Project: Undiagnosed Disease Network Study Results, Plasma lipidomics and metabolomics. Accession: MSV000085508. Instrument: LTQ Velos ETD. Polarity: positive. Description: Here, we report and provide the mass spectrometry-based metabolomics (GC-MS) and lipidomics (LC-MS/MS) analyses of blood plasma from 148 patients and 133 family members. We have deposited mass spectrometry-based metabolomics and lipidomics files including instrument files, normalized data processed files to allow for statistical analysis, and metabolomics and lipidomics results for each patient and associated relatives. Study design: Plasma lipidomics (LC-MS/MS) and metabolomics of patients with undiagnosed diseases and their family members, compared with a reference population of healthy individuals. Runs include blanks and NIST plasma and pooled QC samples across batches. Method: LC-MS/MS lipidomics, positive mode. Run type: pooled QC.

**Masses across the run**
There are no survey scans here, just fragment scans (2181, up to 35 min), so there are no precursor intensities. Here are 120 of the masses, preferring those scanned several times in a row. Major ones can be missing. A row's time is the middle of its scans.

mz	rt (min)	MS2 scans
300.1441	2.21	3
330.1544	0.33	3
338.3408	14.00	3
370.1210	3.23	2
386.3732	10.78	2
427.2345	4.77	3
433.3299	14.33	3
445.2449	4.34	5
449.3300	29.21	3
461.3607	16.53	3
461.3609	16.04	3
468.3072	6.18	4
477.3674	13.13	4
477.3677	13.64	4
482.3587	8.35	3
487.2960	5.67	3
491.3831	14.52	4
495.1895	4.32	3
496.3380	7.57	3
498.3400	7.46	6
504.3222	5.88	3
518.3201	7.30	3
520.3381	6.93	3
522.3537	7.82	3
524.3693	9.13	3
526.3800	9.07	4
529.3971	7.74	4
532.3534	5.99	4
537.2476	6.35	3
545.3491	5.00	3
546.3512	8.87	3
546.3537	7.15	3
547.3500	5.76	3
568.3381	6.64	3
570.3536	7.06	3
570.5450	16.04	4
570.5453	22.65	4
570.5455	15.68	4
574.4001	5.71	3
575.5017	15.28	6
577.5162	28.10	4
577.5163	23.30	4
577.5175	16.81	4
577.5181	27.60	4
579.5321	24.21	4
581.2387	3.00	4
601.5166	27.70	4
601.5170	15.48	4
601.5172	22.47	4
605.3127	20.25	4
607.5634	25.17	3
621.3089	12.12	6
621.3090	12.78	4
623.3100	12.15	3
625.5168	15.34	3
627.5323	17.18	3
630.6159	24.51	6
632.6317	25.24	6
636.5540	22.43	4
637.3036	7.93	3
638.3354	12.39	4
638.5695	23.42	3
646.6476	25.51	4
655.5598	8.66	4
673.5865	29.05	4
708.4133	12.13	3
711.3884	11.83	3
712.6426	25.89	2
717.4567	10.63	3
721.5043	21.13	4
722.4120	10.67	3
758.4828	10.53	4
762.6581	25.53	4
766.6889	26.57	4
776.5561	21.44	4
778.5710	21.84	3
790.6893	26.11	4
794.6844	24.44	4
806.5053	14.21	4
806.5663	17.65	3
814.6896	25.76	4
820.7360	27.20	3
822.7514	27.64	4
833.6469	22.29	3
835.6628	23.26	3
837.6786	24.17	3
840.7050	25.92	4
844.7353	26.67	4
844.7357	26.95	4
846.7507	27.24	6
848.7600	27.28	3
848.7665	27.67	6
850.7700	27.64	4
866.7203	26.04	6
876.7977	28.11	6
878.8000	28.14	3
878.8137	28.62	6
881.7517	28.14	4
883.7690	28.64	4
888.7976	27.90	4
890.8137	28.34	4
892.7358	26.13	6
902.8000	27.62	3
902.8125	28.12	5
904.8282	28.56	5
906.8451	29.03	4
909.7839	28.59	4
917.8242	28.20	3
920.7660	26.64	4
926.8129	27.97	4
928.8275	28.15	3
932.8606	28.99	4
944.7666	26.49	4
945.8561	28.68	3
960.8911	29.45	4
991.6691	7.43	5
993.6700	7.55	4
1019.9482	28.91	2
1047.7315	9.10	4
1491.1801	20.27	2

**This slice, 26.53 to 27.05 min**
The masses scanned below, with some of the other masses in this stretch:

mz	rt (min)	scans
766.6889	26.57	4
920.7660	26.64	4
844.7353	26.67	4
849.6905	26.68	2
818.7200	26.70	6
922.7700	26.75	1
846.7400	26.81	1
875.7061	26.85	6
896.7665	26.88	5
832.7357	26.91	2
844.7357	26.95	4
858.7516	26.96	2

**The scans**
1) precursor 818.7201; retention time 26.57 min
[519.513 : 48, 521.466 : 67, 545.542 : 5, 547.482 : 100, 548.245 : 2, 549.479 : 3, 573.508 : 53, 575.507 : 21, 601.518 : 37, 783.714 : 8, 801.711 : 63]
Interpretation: Ion formula C51H96NO6+; adduct and structure open.

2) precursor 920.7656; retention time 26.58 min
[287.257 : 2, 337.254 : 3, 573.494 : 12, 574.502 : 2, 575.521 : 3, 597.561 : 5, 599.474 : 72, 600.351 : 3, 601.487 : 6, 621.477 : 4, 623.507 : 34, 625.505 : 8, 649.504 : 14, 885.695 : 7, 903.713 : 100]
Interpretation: Ion formula C59H102NO6+; adduct and structure open. A better scan would help confirm this. Much of the strong signal is not assigned to this ion.

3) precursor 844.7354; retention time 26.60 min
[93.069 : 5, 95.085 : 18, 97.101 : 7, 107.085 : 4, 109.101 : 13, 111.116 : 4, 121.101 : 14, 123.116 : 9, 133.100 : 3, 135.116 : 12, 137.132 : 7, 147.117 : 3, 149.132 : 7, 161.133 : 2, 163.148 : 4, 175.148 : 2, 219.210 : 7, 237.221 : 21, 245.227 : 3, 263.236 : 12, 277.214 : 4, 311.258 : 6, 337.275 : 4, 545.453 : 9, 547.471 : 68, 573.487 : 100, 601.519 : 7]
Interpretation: triacylglycerol; TG 50:4; C53H94O6; [M+NH4]+.
Assigned peaks: 601.519 C39H69O4+; 573.487 C37H65O4+; 547.471 C35H63O4+; 545.453 C35H61O4+; 311.258 C19H35O3+; 263.236 C18H31O+; 237.221 C16H29O+; 219.210 C16H27+; 163.148 C12H19+; 149.132 C11H17+; 137.132 C10H17+; 135.116 C10H15+; 123.116 C9H15+; 121.101 C9H13+; 109.101 C8H13+; 97.101 C7H13+; 95.085 C7H11+; 93.069 C7H9+

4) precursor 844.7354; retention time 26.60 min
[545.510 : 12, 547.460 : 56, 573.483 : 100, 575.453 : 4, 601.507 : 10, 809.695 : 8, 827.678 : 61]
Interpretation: Ion formula C53H98NO6+; adduct and structure open.

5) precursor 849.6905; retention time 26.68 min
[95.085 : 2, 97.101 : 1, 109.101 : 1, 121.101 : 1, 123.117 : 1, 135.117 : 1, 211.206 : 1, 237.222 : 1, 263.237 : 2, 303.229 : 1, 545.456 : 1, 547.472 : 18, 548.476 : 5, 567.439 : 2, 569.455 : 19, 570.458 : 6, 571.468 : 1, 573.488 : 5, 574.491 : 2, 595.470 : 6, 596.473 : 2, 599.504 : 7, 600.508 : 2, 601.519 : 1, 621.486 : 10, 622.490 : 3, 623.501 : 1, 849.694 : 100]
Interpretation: Elutes with scan 3, and the two masses fit one molecule, C53H94O6, as [M+NH4]+ there and [M+Na]+ here. So this ion is probably C53H94NaO6+.
Assigned peaks: 849.694 C53H94NaO6+ (precursor); 621.486 C39H66NaO4+; 599.504 C39H67O4+; 573.488 C37H65O4+; 547.472 C35H63O4+; 545.456 C35H61O4+; 303.229 C18H32NaO2+; 263.237 C18H31O+; 123.117 C9H15+; 121.101 C9H13+; 109.101 C8H13+; 95.085 C7H11+

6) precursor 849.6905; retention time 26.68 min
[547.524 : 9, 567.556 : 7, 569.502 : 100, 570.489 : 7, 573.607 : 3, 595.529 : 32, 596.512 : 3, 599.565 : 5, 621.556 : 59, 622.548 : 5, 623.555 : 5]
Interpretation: Elutes with scan 3, and together they fit one molecule, C53H94O6, as [M+NH4]+ there and [M+Na]+ here. That would make the ion C53H94NaO6+.

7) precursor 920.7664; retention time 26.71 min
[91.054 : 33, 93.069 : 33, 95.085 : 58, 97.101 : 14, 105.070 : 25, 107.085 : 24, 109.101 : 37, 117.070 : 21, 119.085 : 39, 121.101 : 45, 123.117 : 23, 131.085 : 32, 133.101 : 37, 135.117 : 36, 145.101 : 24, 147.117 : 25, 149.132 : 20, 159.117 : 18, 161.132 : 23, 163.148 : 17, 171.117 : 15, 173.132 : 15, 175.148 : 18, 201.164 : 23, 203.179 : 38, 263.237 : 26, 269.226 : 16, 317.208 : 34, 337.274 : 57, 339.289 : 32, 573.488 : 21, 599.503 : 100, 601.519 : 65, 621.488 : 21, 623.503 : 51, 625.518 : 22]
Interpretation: Level 3: TG 56:8 | C59H98O6 | [M+NH4]+.
Assigned peaks: 625.518 C41H69O4+; 623.503 C41H67O4+; 621.488 C41H65O4+; 601.519 C39H69O4+; 599.503 C39H67O4+; 573.488 C37H65O4+; 339.289 C21H39O3+; 337.274 C21H37O3+; 269.226 C20H29+; 263.237 C18H31O+; 203.179 C15H23+; 201.164 C15H21+; 175.148 C13H19+; 173.132 C13H17+; 171.117 C13H15+; 163.148 C12H19+; 161.132 C12H17+; 159.117 C12H15+; 149.132 C11H17+; 147.117 C11H15+; 145.101 C11H13+; 135.117 C10H15+; 133.101 C10H13+; 131.085 C10H11+; 123.117 C9H15+; 121.101 C9H13+; 119.085 C9H11+; 117.070 C9H9+; 109.101 C8H13+; 107.085 C8H11+; 105.070 C8H9+; 97.101 C7H13+; 95.085 C7H11+; 93.069 C7H9+; 91.054 C7H7+

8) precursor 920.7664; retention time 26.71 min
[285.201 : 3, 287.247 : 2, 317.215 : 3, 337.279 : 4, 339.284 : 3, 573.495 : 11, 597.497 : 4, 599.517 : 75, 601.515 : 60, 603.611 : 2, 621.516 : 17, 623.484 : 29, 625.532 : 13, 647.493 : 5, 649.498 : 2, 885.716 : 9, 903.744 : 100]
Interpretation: Best ion formula, uncertain: C59H102NO6+.
Assigned peaks: 903.744 C59H99O6+; 599.517 C43H67O+

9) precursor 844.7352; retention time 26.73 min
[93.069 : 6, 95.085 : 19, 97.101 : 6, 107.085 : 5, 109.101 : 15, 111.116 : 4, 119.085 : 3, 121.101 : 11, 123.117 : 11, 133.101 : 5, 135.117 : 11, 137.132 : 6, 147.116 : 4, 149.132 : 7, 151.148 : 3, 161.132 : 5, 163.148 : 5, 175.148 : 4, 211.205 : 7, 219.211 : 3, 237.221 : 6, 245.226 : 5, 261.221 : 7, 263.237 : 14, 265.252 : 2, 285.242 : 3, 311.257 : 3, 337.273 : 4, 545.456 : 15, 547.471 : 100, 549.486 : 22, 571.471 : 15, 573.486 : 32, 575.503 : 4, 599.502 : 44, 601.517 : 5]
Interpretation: [M+NH4]+ of TG 50:4, C53H94O6 (rule-based lipid annotation). Only the total of carbons and double bonds is known.
Assigned peaks: 601.517 C39H69O4+; 599.502 C39H67O4+; 575.503 C37H67O4+; 573.486 C37H65O4+; 571.471 C37H63O4+; 549.486 C35H65O4+; 547.471 C35H63O4+; 545.456 C35H61O4+; 263.237 C18H31O+; 261.221 C18H29O+; 245.226 C18H29+; 237.221 C16H29O+; 211.205 C14H27O+; 163.148 C12H19+; 161.132 C12H17+; 149.132 C11H17+; 137.132 C10H17+; 135.117 C10H15+; 133.101 C10H13+; 123.117 C9H15+; 121.101 C9H13+; 109.101 C8H13+; 107.085 C8H11+; 97.101 C7H13+; 95.085 C7H11+; 93.069 C7H9+

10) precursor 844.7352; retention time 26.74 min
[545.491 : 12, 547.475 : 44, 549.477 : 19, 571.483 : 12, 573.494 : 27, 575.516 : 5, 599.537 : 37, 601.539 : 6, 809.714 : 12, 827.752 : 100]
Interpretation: Ion formula C53H98NO6+; adduct and structure open.

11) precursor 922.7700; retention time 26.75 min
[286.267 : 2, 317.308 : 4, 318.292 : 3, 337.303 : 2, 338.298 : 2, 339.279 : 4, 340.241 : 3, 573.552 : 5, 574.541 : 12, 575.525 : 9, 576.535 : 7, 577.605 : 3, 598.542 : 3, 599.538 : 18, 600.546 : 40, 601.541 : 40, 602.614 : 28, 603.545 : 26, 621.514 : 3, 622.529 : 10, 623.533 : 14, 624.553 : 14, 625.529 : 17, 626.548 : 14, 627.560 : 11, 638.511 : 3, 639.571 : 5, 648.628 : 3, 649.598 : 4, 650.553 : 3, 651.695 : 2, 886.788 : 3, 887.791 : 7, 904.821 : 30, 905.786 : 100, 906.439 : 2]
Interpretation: Best ion formula, uncertain: C59H102NO6+. The selected precursor is its M+2 isotope peak.

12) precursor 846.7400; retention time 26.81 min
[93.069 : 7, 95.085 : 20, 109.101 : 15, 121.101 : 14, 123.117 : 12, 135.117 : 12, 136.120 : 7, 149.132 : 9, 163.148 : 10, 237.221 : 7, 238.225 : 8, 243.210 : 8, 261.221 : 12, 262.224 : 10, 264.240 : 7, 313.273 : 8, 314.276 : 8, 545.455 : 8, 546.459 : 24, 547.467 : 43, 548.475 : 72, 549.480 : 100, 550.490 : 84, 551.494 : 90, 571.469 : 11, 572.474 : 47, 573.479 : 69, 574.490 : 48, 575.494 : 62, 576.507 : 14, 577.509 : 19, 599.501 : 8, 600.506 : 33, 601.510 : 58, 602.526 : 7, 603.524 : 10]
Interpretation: Ion formula C53H98NO6+; adduct and structure open. The selected precursor is its M+2 isotope peak.

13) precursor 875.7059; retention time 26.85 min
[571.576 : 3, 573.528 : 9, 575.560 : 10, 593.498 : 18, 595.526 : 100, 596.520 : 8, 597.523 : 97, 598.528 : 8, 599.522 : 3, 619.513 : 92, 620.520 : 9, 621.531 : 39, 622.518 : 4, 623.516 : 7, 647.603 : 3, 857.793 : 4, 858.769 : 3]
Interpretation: Likely formula C55H96O6 ([M+Na]+, ion C55H96NaO6+). Confidence 0.91. Likely class: Glycerolipids. A better scan would help confirm this.
Assigned peaks: 595.526 C35H72NaO5+

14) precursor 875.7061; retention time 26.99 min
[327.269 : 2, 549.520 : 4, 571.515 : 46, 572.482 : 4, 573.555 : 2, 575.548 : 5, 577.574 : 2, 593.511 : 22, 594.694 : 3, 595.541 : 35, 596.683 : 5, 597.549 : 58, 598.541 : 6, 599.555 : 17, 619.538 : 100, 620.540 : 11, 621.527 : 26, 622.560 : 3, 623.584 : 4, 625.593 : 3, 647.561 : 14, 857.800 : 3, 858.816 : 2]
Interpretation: Ion formula C55H96NaO6+; adduct and structure open. A better scan would help confirm this.

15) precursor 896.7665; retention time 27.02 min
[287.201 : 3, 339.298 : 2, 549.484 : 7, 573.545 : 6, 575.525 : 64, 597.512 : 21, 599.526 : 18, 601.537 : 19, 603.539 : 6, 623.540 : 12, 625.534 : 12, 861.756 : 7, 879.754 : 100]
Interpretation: Ion formula C57H102NO6+; adduct and structure open. Confidence 0.94. Likely class: Glycerolipids.
Assigned peaks: 623.540 C42H71O3+; 601.537 C36H73O6+; 599.526 C39H69NO3+•; 597.512 C39H67NO3+•; 573.545 C35H73O5+; 549.484 C35H65O4+

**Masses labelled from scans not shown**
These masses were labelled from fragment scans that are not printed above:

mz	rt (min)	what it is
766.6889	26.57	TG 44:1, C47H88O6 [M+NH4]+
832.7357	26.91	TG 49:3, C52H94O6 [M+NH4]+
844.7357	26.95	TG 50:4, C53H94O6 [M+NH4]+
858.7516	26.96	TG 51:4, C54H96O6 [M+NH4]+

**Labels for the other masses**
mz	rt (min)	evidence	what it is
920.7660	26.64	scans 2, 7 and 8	TG 56:8, C59H98O6 [M+NH4]+
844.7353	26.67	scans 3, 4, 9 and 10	TG 50:4, C53H94O6 [M+NH4]+
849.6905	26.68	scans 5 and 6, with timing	probably [M+Na]+ of the molecule that gives 844.7353 (TG 50:4)
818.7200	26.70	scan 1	probably C51H96NO6+
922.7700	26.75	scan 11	perhaps an isotope peak of C59H102NO6+
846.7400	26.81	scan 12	perhaps an isotope peak of C53H98NO6+
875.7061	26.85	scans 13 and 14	probably C55H96O6 [M+Na]+
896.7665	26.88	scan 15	C57H102NO6+

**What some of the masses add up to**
- At 26.67 min, 2 masses probably come from one molecule, TG 50:4 (C53H94O6): 844.7353 [M+NH4]+ and 849.6905 [M+Na]+.